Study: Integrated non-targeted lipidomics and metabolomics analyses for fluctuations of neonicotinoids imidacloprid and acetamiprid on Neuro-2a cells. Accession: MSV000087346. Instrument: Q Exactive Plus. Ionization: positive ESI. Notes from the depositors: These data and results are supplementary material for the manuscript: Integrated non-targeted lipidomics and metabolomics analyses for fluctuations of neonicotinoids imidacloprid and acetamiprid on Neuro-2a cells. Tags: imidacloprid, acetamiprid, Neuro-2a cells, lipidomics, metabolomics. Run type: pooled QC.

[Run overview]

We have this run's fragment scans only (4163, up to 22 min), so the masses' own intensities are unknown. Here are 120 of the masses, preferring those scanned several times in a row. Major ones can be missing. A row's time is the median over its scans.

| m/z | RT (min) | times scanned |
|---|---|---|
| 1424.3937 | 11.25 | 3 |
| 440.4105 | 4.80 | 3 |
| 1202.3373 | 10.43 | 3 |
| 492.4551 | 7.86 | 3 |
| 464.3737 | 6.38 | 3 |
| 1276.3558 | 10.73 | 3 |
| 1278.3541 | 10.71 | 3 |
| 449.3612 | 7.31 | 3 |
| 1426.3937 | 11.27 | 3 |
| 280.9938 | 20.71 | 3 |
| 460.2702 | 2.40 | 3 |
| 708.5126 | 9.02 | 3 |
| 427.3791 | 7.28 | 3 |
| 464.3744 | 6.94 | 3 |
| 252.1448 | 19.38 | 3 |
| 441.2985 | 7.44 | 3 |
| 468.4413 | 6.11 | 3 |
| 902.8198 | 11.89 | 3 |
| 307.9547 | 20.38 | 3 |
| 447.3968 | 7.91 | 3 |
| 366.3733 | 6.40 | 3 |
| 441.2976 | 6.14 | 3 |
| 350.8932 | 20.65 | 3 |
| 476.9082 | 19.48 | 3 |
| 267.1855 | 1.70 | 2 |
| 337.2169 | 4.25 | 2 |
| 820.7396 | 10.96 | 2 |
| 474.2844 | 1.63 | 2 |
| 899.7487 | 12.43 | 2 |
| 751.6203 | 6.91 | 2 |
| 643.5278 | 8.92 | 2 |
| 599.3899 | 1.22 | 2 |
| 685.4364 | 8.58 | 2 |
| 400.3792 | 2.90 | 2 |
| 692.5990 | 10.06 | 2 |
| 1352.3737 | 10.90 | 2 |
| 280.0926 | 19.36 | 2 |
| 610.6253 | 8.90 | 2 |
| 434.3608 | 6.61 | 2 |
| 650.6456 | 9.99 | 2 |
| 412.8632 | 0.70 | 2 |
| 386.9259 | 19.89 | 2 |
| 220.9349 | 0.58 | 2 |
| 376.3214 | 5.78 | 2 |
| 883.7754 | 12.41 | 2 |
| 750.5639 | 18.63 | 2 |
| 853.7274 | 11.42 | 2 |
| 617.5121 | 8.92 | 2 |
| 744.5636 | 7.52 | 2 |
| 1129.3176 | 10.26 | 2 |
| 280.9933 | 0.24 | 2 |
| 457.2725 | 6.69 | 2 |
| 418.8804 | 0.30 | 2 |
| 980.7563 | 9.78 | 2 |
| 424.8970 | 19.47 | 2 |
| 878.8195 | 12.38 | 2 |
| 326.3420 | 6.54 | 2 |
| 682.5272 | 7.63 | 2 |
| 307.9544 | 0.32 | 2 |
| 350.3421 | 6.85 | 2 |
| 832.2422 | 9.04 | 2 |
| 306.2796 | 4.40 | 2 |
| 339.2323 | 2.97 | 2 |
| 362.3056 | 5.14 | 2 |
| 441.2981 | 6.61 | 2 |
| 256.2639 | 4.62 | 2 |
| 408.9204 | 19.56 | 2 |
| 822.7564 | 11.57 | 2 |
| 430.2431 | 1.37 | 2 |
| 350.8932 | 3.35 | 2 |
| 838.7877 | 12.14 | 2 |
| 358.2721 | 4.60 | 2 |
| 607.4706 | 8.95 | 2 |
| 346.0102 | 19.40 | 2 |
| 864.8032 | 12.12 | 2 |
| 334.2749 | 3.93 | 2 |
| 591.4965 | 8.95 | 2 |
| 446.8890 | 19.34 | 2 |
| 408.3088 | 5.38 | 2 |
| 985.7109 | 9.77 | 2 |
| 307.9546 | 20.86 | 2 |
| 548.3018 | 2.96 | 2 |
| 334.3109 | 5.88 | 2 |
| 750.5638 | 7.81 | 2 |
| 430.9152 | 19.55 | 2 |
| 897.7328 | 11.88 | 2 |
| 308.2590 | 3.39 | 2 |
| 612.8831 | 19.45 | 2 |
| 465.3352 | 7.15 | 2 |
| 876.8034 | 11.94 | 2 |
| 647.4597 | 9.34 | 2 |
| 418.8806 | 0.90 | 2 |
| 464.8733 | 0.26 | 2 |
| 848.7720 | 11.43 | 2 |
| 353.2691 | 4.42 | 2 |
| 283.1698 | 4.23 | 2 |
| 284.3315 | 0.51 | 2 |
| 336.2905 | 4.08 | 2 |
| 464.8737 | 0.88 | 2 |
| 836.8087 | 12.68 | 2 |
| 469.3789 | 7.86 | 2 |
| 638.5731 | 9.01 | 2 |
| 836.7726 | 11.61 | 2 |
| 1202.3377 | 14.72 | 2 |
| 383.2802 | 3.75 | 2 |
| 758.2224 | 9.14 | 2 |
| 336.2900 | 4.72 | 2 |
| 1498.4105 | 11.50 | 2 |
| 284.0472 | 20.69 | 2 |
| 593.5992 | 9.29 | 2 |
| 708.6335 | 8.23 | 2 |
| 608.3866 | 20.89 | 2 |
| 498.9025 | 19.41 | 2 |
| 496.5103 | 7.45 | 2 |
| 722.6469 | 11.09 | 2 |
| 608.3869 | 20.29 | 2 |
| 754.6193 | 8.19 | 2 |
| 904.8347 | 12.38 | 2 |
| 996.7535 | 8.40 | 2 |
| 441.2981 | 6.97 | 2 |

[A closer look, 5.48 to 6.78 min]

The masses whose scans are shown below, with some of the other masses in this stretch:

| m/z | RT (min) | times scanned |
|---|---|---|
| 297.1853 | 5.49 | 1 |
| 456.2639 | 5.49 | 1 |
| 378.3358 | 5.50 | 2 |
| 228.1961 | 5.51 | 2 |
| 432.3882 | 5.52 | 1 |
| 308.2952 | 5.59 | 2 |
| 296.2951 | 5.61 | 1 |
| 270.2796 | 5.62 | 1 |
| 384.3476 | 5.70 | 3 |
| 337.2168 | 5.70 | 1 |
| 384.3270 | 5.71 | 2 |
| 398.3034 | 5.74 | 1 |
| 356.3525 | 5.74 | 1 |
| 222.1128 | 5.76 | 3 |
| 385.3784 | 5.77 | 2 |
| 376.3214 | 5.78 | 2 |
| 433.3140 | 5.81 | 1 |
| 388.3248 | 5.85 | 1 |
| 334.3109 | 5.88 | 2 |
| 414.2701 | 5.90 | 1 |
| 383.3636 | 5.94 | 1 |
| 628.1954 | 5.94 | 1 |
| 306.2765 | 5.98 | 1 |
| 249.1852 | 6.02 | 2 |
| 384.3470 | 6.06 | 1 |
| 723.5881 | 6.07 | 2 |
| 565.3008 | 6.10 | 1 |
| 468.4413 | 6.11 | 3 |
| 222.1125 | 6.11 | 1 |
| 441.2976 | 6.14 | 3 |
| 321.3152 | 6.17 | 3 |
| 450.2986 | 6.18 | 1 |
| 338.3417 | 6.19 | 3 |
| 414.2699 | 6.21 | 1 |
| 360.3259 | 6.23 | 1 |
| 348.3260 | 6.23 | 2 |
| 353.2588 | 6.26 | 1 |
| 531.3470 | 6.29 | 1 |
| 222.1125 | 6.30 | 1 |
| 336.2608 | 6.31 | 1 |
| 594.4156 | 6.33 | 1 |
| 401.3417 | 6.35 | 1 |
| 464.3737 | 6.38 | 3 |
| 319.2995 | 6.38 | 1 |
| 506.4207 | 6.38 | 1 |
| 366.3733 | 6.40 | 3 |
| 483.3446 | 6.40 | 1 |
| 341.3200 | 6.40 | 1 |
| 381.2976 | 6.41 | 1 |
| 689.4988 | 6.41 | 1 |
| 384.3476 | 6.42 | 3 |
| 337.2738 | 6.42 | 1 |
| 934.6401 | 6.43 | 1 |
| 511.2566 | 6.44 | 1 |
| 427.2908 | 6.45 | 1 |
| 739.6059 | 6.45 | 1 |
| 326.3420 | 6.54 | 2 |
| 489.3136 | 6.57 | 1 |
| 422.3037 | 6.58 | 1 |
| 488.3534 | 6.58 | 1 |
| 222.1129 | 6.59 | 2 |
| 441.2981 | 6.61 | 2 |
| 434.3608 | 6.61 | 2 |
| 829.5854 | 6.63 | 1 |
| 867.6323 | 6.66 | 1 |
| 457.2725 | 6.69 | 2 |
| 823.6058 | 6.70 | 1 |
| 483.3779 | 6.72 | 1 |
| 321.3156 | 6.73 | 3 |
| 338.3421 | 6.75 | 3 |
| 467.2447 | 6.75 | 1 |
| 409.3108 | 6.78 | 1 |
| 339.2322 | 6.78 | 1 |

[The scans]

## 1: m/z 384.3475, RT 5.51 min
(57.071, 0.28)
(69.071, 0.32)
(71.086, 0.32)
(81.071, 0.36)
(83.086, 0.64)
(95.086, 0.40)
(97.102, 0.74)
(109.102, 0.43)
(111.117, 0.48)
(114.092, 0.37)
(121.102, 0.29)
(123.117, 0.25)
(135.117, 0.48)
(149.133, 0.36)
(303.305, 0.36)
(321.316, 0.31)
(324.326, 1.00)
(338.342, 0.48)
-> The ion is C23H46NO3+. Confidence 0.99.
Peak formulas, by exact mass:
- m/z 57.071 C4H9+
- m/z 69.071 C5H9+
- m/z 71.086 C5H11+
- m/z 81.071 C6H9+
- m/z 83.086 C6H11+
- m/z 95.086 C7H11+
- m/z 97.102 C7H13+
- m/z 109.102 C8H13+
- m/z 111.117 C8H15+
- m/z 114.092 C6H12NO+
- m/z 121.102 C9H13+
- m/z 135.117 C10H15+
- m/z 149.133 C11H17+
- m/z 321.316 C22H41O+
- m/z 324.326 C21H42NO+
- m/z 338.342 C22H44NO+

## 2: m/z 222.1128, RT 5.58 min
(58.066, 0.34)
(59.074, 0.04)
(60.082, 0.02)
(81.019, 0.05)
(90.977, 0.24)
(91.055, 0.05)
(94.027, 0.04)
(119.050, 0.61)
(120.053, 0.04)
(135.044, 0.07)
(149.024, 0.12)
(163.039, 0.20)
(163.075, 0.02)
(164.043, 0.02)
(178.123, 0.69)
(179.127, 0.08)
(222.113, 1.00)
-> The ion is C12H16NO3+. Confidence 1.00.
Peak formulas, by exact mass:
- m/z 58.066 C3H8N+
- m/z 91.055 C7H7+
- m/z 119.050 C8H7O+
- m/z 135.044 C8H7O2+
- m/z 149.024 C8H5O3+
- m/z 163.039 C9H7O3+
- m/z 178.123 C11H16NO+
- m/z 222.113 C12H16NO3+ precursor
Possible structures for C12H16NO3 [M]+ (probability):
- C[N+](C)(C)CC(=O)c1ccc(C(=O)O)cc1 (in silico): 0.09
- C[N+](C)(C)C(C(=O)O)C(=O)c1ccccc1 (in silico): 0.07
- none of these: 0.84

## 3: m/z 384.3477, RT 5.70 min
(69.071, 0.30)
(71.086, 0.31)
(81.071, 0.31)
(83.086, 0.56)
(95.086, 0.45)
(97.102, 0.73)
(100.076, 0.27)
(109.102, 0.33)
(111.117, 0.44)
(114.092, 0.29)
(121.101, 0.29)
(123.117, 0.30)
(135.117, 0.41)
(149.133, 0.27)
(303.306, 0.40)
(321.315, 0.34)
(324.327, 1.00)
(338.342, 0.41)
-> The ion is C23H46NO3+. Confidence 0.99.
Peak formulas, by exact mass:
- m/z 69.071 C5H9+
- m/z 71.086 C5H11+
- m/z 81.071 C6H9+
- m/z 83.086 C6H11+
- m/z 95.086 C7H11+
- m/z 97.102 C7H13+
- m/z 100.076 C5H10NO+
- m/z 109.102 C8H13+
- m/z 111.117 C8H15+
- m/z 114.092 C6H12NO+
- m/z 121.101 C9H13+
- m/z 135.117 C10H15+
- m/z 149.133 C11H17+
- m/z 303.306 C22H39+
- m/z 324.327 C21H42NO+
- m/z 338.342 C22H44NO+

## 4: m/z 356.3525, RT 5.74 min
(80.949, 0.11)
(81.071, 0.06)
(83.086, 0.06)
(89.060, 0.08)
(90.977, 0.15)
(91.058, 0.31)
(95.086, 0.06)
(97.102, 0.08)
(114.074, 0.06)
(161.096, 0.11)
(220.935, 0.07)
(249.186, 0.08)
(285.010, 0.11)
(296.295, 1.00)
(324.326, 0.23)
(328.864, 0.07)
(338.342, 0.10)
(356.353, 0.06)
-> Tentative composition C22H46NO2+. Confidence 0.50.
Peak formulas, by exact mass:
- m/z 81.071 C6H9+
- m/z 83.086 C6H11+
- m/z 95.086 C7H11+
- m/z 97.102 C7H13+
- m/z 296.295 C19H38NO+
- m/z 324.326 C21H42NO+
- m/z 338.342 C22H44NO+
- m/z 356.353 C22H46NO2+ precursor

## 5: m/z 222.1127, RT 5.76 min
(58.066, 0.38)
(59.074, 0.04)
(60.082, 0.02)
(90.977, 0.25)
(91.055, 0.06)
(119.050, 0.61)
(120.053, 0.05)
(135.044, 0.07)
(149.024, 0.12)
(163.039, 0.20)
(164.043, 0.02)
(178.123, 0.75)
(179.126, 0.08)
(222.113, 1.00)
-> The ion is C12H16NO3+. Confidence 1.00.
Peak formulas, by exact mass:
- m/z 58.066 C3H8N+
- m/z 91.055 C7H7+
- m/z 119.050 C8H7O+
- m/z 135.044 C8H7O2+
- m/z 149.024 C8H5O3+
- m/z 163.039 C9H7O3+
- m/z 178.123 C11H16NO+
- m/z 222.113 C12H16NO3+ precursor
Possible structures for C12H16NO3 [M]+ (probability):
- C[N+](C)(C)CC(=O)c1ccc(C(=O)O)cc1 (in silico): 0.09
- C[N+](C)(C)C(C(=O)O)C(=O)c1ccccc1 (in silico): 0.07
- none of these: 0.84

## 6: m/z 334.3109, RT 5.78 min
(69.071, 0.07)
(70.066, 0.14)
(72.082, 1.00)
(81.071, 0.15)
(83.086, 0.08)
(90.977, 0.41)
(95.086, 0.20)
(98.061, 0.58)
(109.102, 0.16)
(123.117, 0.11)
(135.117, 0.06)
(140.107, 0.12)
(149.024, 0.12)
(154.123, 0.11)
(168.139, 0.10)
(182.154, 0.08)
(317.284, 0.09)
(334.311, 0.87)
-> The ion is C22H40NO+. Confidence 0.96. Class: Pyrrolidines.
Peak formulas, by exact mass:
- m/z 69.071 C5H9+
- m/z 70.066 C4H8N+
- m/z 72.082 C4H10N+
- m/z 81.071 C6H9+
- m/z 83.086 C6H11+
- m/z 95.086 C7H11+
- m/z 98.061 C5H8NO+
- m/z 109.102 C8H13+
- m/z 135.117 C10H15+
- m/z 140.107 C8H14NO+
- m/z 154.123 C9H16NO+
- m/z 168.139 C10H18NO+
- m/z 182.154 C11H20NO+
- m/z 317.284 C22H37O+
- m/z 334.311 C22H40NO+ precursor

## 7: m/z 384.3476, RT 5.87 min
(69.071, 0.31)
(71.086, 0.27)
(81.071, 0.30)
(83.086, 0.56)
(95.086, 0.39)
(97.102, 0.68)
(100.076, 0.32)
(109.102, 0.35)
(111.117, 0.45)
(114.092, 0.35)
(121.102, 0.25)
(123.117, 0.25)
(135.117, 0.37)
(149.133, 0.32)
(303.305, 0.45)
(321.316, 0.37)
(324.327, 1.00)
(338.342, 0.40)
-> The ion is C23H46NO3+. Confidence 0.99.
Peak formulas, by exact mass:
- m/z 69.071 C5H9+
- m/z 71.086 C5H11+
- m/z 81.071 C6H9+
- m/z 83.086 C6H11+
- m/z 95.086 C7H11+
- m/z 97.102 C7H13+
- m/z 100.076 C5H10NO+
- m/z 109.102 C8H13+
- m/z 111.117 C8H15+
- m/z 114.092 C6H12NO+
- m/z 121.102 C9H13+
- m/z 135.117 C10H15+
- m/z 149.133 C11H17+
- m/z 303.305 C22H39+
- m/z 321.316 C22H41O+
- m/z 324.327 C21H42NO+
- m/z 338.342 C22H44NO+

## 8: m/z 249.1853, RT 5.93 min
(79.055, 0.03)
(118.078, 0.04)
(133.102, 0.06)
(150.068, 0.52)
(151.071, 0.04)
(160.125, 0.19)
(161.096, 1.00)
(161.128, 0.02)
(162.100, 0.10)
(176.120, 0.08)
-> The ion is C16H25O2+. Confidence 0.96.
Peak formulas, by exact mass:
- m/z 133.102 C10H13+
- m/z 150.068 C9H10O2+•
- m/z 160.125 C12H16+•
- m/z 161.096 C11H13O+

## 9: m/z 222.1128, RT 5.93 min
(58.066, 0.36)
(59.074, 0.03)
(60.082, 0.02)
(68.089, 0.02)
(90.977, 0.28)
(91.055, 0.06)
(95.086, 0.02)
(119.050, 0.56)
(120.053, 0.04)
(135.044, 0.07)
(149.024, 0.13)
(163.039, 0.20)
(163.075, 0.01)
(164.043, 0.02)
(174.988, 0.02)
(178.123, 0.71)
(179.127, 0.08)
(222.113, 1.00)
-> The ion is C12H16NO3+. Confidence 1.00.
Peak formulas, by exact mass:
- m/z 58.066 C3H8N+
- m/z 91.055 C7H7+
- m/z 119.050 C8H7O+
- m/z 135.044 C8H7O2+
- m/z 149.024 C8H5O3+
- m/z 163.039 C9H7O3+
- m/z 178.123 C11H16NO+
- m/z 222.113 C12H16NO3+ precursor
Possible structures for C12H16NO3 [M]+ (probability):
- C[N+](C)(C)CC(=O)c1ccc(C(=O)O)cc1 (in silico): 0.09
- C[N+](C)(C)C(C(=O)O)C(=O)c1ccccc1 (in silico): 0.07
- none of these: 0.84

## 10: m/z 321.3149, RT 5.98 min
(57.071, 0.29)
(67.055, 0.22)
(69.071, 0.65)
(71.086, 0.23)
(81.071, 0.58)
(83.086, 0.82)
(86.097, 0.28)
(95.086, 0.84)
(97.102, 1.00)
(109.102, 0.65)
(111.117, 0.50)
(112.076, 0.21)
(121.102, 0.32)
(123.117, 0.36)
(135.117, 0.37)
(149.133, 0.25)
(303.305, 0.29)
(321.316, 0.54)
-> The ion is best explained as C22H41O+.
Peak formulas, by exact mass:
- m/z 57.071 C4H9+
- m/z 67.055 C5H7+
- m/z 69.071 C5H9+
- m/z 71.086 C5H11+
- m/z 81.071 C6H9+
- m/z 83.086 C6H11+
- m/z 95.086 C7H11+
- m/z 97.102 C7H13+
- m/z 109.102 C8H13+
- m/z 111.117 C8H15+
- m/z 121.102 C9H13+
- m/z 135.117 C10H15+
- m/z 149.133 C11H17+
- m/z 303.305 C22H39+
- m/z 321.316 C22H41O+ precursor

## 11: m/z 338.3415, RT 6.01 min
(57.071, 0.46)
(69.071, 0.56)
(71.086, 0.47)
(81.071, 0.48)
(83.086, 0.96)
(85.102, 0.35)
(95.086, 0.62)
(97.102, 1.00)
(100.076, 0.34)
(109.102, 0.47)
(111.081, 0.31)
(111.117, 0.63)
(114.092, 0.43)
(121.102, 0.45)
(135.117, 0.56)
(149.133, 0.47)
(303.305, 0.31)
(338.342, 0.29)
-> The ion is C22H44NO+. Confidence 0.98. Class: Fatty Acyls.
Peak formulas, by exact mass:
- m/z 57.071 C4H9+
- m/z 69.071 C5H9+
- m/z 71.086 C5H11+
- m/z 81.071 C6H9+
- m/z 83.086 C6H11+
- m/z 85.102 C6H13+
- m/z 95.086 C7H11+
- m/z 97.102 C7H13+
- m/z 100.076 C5H10NO+
- m/z 109.102 C8H13+
- m/z 111.081 C7H11O+
- m/z 111.117 C8H15+
- m/z 114.092 C6H12NO+
- m/z 121.102 C9H13+
- m/z 135.117 C10H15+
- m/z 149.133 C11H17+
- m/z 303.305 C22H39+
- m/z 338.342 C22H44NO+ precursor

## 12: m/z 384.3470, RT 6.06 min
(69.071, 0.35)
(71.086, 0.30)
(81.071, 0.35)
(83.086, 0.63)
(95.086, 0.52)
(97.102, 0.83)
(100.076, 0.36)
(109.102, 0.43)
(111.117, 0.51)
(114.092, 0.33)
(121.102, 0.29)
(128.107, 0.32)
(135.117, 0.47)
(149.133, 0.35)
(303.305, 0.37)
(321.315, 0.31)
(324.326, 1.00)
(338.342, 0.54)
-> The ion is C23H46NO3+. Confidence 0.99.
Peak formulas, by exact mass:
- m/z 69.071 C5H9+
- m/z 71.086 C5H11+
- m/z 81.071 C6H9+
- m/z 83.086 C6H11+
- m/z 95.086 C7H11+
- m/z 97.102 C7H13+
- m/z 100.076 C5H10NO+
- m/z 109.102 C8H13+
- m/z 111.117 C8H15+
- m/z 114.092 C6H12NO+
- m/z 121.102 C9H13+
- m/z 128.107 C7H14NO+
- m/z 135.117 C10H15+
- m/z 149.133 C11H17+
- m/z 303.305 C22H39+
- m/z 324.326 C21H42NO+
- m/z 338.342 C22H44NO+

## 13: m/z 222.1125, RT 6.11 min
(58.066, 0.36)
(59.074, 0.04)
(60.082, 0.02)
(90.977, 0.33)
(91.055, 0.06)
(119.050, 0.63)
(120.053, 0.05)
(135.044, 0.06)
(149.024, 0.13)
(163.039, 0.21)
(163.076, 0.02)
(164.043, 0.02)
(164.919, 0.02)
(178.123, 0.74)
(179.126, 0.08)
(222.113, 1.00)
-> The ion is C12H16NO3+. Confidence 1.00.
Peak formulas, by exact mass:
- m/z 58.066 C3H8N+
- m/z 91.055 C7H7+
- m/z 119.050 C8H7O+
- m/z 135.044 C8H7O2+
- m/z 149.024 C8H5O3+
- m/z 163.039 C9H7O3+
- m/z 178.123 C11H16NO+
- m/z 222.113 C12H16NO3+ precursor
Possible structures for C12H16NO3 [M]+ (probability):
- C[N+](C)(C)CC(=O)c1ccc(C(=O)O)cc1 (in silico): 0.09
- C[N+](C)(C)C(C(=O)O)C(=O)c1ccccc1 (in silico): 0.07
- none of these: 0.84

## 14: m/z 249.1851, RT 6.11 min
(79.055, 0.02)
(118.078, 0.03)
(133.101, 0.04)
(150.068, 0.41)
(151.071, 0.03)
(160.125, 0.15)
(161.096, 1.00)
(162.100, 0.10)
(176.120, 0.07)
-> The ion is C16H25O2+. Confidence 0.96.
Peak formulas, by exact mass:
- m/z 133.101 C10H13+
- m/z 150.068 C9H10O2+•
- m/z 160.125 C12H16+•
- m/z 161.096 C11H13O+

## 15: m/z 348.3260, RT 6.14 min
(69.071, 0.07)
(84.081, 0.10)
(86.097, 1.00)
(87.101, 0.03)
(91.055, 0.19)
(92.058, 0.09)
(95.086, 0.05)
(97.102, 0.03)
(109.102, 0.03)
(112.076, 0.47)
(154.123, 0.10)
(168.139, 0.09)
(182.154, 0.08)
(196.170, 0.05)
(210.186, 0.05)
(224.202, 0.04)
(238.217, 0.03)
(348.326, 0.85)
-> The ion is C23H42NO+. Confidence 1.00. Class: Piperidines.
Peak formulas, by exact mass:
- m/z 69.071 C5H9+
- m/z 84.081 C5H10N+
- m/z 86.097 C5H12N+
- m/z 91.055 C7H7+
- m/z 95.086 C7H11+
- m/z 112.076 C6H10NO+
- m/z 154.123 C9H16NO+
- m/z 168.139 C10H18NO+
- m/z 182.154 C11H20NO+
- m/z 196.170 C12H22NO+
- m/z 210.186 C13H24NO+
- m/z 348.326 C23H42NO+ precursor

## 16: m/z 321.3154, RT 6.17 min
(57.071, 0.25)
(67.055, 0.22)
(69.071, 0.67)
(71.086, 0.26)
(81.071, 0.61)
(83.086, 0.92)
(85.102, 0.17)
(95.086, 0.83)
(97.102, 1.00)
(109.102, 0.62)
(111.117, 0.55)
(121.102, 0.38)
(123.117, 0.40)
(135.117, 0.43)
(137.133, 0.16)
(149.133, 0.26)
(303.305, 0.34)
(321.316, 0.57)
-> The ion is C22H41O+. Confidence 1.00. Class: Fatty Acyls.
Peak formulas, by exact mass:
- m/z 57.071 C4H9+
- m/z 67.055 C5H7+
- m/z 69.071 C5H9+
- m/z 71.086 C5H11+
- m/z 81.071 C6H9+
- m/z 83.086 C6H11+
- m/z 85.102 C6H13+
- m/z 95.086 C7H11+
- m/z 97.102 C7H13+
- m/z 109.102 C8H13+
- m/z 111.117 C8H15+
- m/z 121.102 C9H13+
- m/z 135.117 C10H15+
- m/z 137.133 C10H17+
- m/z 149.133 C11H17+
- m/z 303.305 C22H39+
- m/z 321.316 C22H41O+ precursor

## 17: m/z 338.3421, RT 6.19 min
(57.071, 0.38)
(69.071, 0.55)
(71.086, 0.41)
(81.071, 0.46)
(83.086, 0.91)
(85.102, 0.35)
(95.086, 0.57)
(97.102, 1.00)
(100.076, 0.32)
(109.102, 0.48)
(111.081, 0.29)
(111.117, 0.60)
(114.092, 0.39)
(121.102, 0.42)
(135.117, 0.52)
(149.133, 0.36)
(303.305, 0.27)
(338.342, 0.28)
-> The ion is C22H44NO+. Confidence 0.99. Class: Fatty Acyls.
Peak formulas, by exact mass:
- m/z 57.071 C4H9+
- m/z 69.071 C5H9+
- m/z 71.086 C5H11+
- m/z 81.071 C6H9+
- m/z 83.086 C6H11+
- m/z 85.102 C6H13+
- m/z 95.086 C7H11+
- m/z 97.102 C7H13+
- m/z 100.076 C5H10NO+
- m/z 109.102 C8H13+
- m/z 111.081 C7H11O+
- m/z 111.117 C8H15+
- m/z 114.092 C6H12NO+
- m/z 121.102 C9H13+
- m/z 135.117 C10H15+
- m/z 149.133 C11H17+
- m/z 303.305 C22H39+
- m/z 338.342 C22H44NO+ precursor

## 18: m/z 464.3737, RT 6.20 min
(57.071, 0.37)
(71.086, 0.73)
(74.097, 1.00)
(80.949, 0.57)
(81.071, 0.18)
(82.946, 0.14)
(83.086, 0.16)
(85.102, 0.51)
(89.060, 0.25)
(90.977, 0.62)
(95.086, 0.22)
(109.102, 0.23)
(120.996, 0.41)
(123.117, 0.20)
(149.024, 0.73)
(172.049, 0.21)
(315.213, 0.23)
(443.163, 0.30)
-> The ion is C28H50NO4+. Confidence 0.94.
Peak formulas, by exact mass:
- m/z 57.071 C4H9+
- m/z 71.086 C5H11+
- m/z 81.071 C6H9+
- m/z 83.086 C6H11+
- m/z 85.102 C6H13+
- m/z 95.086 C7H11+
- m/z 109.102 C8H13+
- m/z 149.024 C8H5O3+

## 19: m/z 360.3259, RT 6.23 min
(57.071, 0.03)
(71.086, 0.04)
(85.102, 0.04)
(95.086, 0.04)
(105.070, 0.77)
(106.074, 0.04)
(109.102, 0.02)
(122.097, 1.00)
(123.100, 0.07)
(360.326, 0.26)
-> C24H42NO+; most likely C24H41NO as [M+H]+. No structure assigned. Confidence 0.98. Class: Fatty Acyls.
Peak formulas, by exact mass:
- m/z 71.086 C5H11+
- m/z 105.070 C8H9+
- m/z 122.097 C8H12N+
- m/z 360.326 C24H42NO+ precursor

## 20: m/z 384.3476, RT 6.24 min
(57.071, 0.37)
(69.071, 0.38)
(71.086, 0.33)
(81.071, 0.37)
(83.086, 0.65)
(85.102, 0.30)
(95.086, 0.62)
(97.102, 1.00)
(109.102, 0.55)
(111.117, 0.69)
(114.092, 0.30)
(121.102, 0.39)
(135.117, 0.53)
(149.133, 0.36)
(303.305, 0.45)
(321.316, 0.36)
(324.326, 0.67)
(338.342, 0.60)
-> C23H46NO3+; most likely C23H45NO3 as [M+H]+. No structure assigned. Confidence 0.97.
Peak formulas, by exact mass:
- m/z 57.071 C4H9+
- m/z 69.071 C5H9+
- m/z 71.086 C5H11+
- m/z 81.071 C6H9+
- m/z 83.086 C6H11+
- m/z 85.102 C6H13+
- m/z 95.086 C7H11+
- m/z 97.102 C7H13+
- m/z 109.102 C8H13+
- m/z 111.117 C8H15+
- m/z 114.092 C6H12NO+
- m/z 121.102 C9H13+
- m/z 135.117 C10H15+
- m/z 149.133 C11H17+
- m/z 303.305 C22H39+
- m/z 321.316 C22H41O+
- m/z 324.326 C21H42NO+

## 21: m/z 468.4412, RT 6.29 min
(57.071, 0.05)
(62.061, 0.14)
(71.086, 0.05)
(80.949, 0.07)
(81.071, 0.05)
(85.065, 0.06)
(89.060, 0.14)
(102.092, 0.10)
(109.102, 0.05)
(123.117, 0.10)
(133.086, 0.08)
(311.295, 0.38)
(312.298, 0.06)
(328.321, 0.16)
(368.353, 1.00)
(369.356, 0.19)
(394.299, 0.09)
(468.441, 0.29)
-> [M+H]+ of C29H57NO3; a weak lead is CCCCCCCCCCCCCCCCCC(=O)OCCN1C(C)(C)CC(O)CC1(C)C or something close to it. Confidence 0.69.
Peak formulas, by exact mass:
- m/z 57.071 C4H9+
- m/z 62.061 C2H8NO+
- m/z 71.086 C5H11+
- m/z 81.071 C6H9+
- m/z 85.065 C5H9O+
- m/z 102.092 C5H12NO+
- m/z 109.102 C8H13+
- m/z 311.295 C20H39O2+
- m/z 328.321 C20H42NO2+
- m/z 368.353 C23H46NO2+
- m/z 468.441 C29H58NO3+ precursor

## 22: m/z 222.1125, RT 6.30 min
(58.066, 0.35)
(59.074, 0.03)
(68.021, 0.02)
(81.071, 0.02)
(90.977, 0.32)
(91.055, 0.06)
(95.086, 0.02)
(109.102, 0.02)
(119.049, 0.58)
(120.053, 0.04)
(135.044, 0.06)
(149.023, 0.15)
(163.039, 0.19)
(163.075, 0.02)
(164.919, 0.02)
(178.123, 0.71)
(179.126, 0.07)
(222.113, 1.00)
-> The ion is C12H16NO3+. Confidence 1.00.
Peak formulas, by exact mass:
- m/z 58.066 C3H8N+
- m/z 91.055 C7H7+
- m/z 119.049 C8H7O+
- m/z 135.044 C8H7O2+
- m/z 149.023 C8H5O3+
- m/z 163.039 C9H7O3+
- m/z 178.123 C11H16NO+
- m/z 222.113 C12H16NO3+ precursor
Possible structures for C12H16NO3 [M]+ (probability):
- C[N+](C)(C)CC(=O)c1ccc(C(=O)O)cc1 (in silico): 0.09
- C[N+](C)(C)C(C(=O)O)C(=O)c1ccccc1 (in silico): 0.07
- none of these: 0.84

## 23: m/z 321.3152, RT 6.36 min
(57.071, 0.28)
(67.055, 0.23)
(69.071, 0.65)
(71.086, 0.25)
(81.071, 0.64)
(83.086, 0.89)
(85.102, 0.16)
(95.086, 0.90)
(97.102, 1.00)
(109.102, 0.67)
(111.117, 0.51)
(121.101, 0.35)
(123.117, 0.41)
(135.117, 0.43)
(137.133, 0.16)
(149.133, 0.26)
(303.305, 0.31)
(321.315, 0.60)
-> The ion is C22H41O+. Confidence 1.00. Class: Fatty Acyls.
Peak formulas, by exact mass:
- m/z 57.071 C4H9+
- m/z 67.055 C5H7+
- m/z 69.071 C5H9+
- m/z 71.086 C5H11+
- m/z 81.071 C6H9+
- m/z 83.086 C6H11+
- m/z 85.102 C6H13+
- m/z 95.086 C7H11+
- m/z 97.102 C7H13+
- m/z 109.102 C8H13+
- m/z 111.117 C8H15+
- m/z 121.101 C9H13+
- m/z 135.117 C10H15+
- m/z 137.133 C10H17+
- m/z 149.133 C11H17+
- m/z 303.305 C22H39+
- m/z 321.315 C22H41O+ precursor

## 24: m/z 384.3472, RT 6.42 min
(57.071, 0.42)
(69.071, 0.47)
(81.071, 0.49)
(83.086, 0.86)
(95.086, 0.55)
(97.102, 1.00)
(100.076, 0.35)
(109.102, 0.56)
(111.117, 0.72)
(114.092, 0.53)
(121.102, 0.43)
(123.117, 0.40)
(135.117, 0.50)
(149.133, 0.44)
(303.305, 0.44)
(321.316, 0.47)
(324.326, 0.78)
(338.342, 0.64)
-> C23H46NO3+; most likely C23H45NO3 as [M+H]+. No structure assigned. Confidence 0.97.
Peak formulas, by exact mass:
- m/z 57.071 C4H9+
- m/z 69.071 C5H9+
- m/z 81.071 C6H9+
- m/z 83.086 C6H11+
- m/z 95.086 C7H11+
- m/z 97.102 C7H13+
- m/z 100.076 C5H10NO+
- m/z 109.102 C8H13+
- m/z 111.117 C8H15+
- m/z 114.092 C6H12NO+
- m/z 121.102 C9H13+
- m/z 135.117 C10H15+
- m/z 149.133 C11H17+
- m/z 303.305 C22H39+
- m/z 321.316 C22H41O+
- m/z 324.326 C21H42NO+
- m/z 338.342 C22H44NO+

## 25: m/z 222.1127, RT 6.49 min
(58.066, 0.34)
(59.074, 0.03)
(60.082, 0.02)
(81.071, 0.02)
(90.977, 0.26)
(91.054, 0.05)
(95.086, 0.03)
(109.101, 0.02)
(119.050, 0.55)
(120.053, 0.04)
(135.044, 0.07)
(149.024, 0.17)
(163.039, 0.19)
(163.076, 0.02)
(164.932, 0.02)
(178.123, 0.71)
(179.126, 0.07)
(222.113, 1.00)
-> The ion is C12H16NO3+. Confidence 1.00.
Peak formulas, by exact mass:
- m/z 58.066 C3H8N+
- m/z 91.054 C7H7+
- m/z 119.050 C8H7O+
- m/z 135.044 C8H7O2+
- m/z 149.024 C8H5O3+
- m/z 163.039 C9H7O3+
- m/z 178.123 C11H16NO+
- m/z 222.113 C12H16NO3+ precursor
Possible structures for C12H16NO3 [M]+ (probability):
- C[N+](C)(C)CC(=O)c1ccc(C(=O)O)cc1 (in silico): 0.09
- C[N+](C)(C)C(C(=O)O)C(=O)c1ccccc1 (in silico): 0.07
- none of these: 0.84

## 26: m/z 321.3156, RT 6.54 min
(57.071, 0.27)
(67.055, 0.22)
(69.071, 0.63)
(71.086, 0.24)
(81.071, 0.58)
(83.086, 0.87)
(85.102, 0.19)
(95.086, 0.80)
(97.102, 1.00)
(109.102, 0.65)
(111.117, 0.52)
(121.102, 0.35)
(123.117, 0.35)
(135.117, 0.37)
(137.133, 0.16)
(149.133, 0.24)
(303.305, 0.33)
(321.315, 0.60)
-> The ion is C22H41O+. Confidence 1.00. Class: Fatty Acyls.
Peak formulas, by exact mass:
- m/z 57.071 C4H9+
- m/z 67.055 C5H7+
- m/z 69.071 C5H9+
- m/z 71.086 C5H11+
- m/z 81.071 C6H9+
- m/z 83.086 C6H11+
- m/z 85.102 C6H13+
- m/z 95.086 C7H11+
- m/z 97.102 C7H13+
- m/z 109.102 C8H13+
- m/z 111.117 C8H15+
- m/z 121.102 C9H13+
- m/z 135.117 C10H15+
- m/z 137.133 C10H17+
- m/z 149.133 C11H17+
- m/z 303.305 C22H39+
- m/z 321.315 C22H41O+ precursor

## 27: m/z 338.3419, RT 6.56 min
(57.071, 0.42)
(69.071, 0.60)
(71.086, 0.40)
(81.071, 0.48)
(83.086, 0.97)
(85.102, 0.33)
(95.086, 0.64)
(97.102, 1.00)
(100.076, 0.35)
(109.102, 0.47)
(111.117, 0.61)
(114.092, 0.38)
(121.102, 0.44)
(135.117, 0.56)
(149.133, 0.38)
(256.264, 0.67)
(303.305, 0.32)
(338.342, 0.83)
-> The ion is C22H44NO+. Confidence 1.00.
Peak formulas, by exact mass:
- m/z 57.071 C4H9+
- m/z 69.071 C5H9+
- m/z 71.086 C5H11+
- m/z 81.071 C6H9+
- m/z 83.086 C6H11+
- m/z 85.102 C6H13+
- m/z 95.086 C7H11+
- m/z 97.102 C7H13+
- m/z 100.076 C5H10NO+
- m/z 109.102 C8H13+
- m/z 111.117 C8H15+
- m/z 114.092 C6H12NO+
- m/z 121.102 C9H13+
- m/z 135.117 C10H15+
- m/z 149.133 C11H17+
- m/z 256.264 C16H34NO+
- m/z 303.305 C22H39+
- m/z 338.342 C22H44NO+ precursor

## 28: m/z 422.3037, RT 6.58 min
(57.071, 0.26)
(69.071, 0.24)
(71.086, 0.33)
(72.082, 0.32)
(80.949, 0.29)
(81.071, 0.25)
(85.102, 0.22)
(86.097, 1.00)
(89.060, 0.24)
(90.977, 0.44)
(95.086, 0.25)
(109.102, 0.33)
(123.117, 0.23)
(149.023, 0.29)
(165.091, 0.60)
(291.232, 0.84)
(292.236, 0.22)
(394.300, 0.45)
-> The ion is C23H45KNO3+. This ion alone may not settle the call. Confidence 0.91.
Peak formulas, by exact mass:
- m/z 57.071 C4H9+
- m/z 69.071 C5H9+
- m/z 71.086 C5H11+
- m/z 72.082 C4H10N+
- m/z 81.071 C6H9+
- m/z 85.102 C6H13+
- m/z 86.097 C5H12N+
- m/z 95.086 C7H11+
- m/z 109.102 C8H13+
- m/z 165.091 C10H13O2+

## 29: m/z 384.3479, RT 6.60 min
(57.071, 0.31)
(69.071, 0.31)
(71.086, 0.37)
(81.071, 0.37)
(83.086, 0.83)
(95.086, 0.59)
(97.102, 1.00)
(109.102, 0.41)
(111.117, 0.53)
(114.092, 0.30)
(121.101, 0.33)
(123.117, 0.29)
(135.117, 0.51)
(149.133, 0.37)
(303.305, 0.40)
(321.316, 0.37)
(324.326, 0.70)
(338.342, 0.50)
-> The ion is C23H46NO3+. Confidence 0.99.
Peak formulas, by exact mass:
- m/z 57.071 C4H9+
- m/z 69.071 C5H9+
- m/z 71.086 C5H11+
- m/z 81.071 C6H9+
- m/z 83.086 C6H11+
- m/z 95.086 C7H11+
- m/z 97.102 C7H13+
- m/z 109.102 C8H13+
- m/z 111.117 C8H15+
- m/z 114.092 C6H12NO+
- m/z 121.101 C9H13+
- m/z 135.117 C10H15+
- m/z 149.133 C11H17+
- m/z 303.305 C22H39+
- m/z 321.316 C22H41O+
- m/z 324.326 C21H42NO+
- m/z 338.342 C22H44NO+

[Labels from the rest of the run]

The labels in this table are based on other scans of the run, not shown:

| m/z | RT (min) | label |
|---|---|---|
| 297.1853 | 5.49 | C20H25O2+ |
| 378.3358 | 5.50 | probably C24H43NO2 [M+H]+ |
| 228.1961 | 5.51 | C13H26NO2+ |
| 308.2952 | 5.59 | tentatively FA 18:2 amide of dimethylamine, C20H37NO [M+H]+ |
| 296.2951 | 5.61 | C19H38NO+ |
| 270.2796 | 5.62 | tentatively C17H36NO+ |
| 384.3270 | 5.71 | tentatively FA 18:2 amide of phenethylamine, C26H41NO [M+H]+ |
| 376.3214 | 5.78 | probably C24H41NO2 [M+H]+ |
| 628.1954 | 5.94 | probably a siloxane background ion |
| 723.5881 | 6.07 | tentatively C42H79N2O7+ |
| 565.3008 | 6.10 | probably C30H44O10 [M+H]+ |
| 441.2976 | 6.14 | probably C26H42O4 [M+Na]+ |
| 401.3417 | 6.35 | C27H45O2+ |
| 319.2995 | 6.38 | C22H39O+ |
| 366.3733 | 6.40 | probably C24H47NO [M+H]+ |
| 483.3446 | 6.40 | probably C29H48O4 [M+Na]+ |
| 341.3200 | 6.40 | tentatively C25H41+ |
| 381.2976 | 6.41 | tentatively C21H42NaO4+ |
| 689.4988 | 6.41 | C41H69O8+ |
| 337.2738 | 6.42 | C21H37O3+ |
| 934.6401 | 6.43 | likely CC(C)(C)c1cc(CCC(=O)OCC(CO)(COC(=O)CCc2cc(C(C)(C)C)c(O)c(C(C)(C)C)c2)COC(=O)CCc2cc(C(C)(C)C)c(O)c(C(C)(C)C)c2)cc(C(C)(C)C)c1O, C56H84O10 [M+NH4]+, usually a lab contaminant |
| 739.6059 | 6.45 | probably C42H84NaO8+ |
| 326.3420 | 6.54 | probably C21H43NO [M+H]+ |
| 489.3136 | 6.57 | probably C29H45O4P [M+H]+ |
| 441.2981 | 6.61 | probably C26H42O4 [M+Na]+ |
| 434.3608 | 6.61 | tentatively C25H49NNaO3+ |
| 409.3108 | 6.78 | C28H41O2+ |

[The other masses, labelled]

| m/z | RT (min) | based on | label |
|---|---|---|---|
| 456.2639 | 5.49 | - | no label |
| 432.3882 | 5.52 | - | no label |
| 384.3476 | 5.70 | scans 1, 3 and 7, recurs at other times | C23H46NO3+ (perhaps background, or a peak's tail) |
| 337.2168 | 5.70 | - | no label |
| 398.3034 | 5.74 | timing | probably [M+Na]+ of the molecule that gives 376.3214 (C24H41NO2) |
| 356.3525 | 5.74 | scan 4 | tentatively C22H46NO2+ |
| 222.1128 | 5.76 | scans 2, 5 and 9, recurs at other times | C12H16NO3+ (perhaps background, or a peak's tail) |
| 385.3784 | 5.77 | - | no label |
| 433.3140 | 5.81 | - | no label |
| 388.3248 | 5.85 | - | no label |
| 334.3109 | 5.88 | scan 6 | C22H40NO+ |
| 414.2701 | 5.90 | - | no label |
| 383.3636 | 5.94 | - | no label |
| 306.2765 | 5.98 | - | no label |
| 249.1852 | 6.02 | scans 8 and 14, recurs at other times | C16H25O2+ (perhaps background, or a peak's tail) |
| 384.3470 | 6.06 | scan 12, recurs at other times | C23H46NO3+ (perhaps background, or a peak's tail) |
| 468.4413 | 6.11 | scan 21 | tentatively CCCCCCCCCCCCCCCCCC(=O)OCCN1C(C)(C)CC(O)CC1(C)C or an isomer, C29H57NO3 [M+H]+, usually a lab contaminant |
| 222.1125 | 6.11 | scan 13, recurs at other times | C12H16NO3+ (perhaps background, or a peak's tail) |
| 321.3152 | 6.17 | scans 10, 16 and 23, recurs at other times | C22H41O+ (perhaps background, or a peak's tail) |
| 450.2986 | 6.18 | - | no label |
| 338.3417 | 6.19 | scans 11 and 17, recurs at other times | C22H44NO+ (perhaps background, or a peak's tail) |
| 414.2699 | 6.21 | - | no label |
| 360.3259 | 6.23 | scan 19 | probably C24H41NO [M+H]+ |
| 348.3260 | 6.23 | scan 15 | C23H42NO+ |
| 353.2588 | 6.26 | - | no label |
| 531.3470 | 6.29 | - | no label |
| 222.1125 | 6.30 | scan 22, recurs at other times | C12H16NO3+ (perhaps background, or a peak's tail) |
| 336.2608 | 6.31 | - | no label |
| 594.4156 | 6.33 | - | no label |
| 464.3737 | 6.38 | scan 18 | C28H50NO4+ |
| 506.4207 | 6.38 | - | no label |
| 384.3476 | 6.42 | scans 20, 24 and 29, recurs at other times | probably C23H45NO3 [M+H]+ (perhaps background, or a peak's tail) |
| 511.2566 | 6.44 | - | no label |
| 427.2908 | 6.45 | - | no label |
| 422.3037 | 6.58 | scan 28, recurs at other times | probably C23H45KNO3+ (perhaps background, or a peak's tail) |
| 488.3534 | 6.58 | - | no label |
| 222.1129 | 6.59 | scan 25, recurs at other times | C12H16NO3+ (perhaps background, or a peak's tail) |
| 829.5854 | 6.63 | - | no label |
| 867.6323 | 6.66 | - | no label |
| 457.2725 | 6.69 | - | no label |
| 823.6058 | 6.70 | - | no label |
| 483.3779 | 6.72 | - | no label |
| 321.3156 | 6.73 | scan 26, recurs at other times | C22H41O+ (perhaps background, or a peak's tail) |
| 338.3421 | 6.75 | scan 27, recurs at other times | C22H44NO+ (perhaps background, or a peak's tail) |
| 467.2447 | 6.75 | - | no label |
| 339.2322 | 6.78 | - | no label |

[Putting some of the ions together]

- At 5.78 min, 2 masses probably come from one molecule, C24H41NO2: 376.3214 [M+H]+ and 398.3034 [M+Na]+.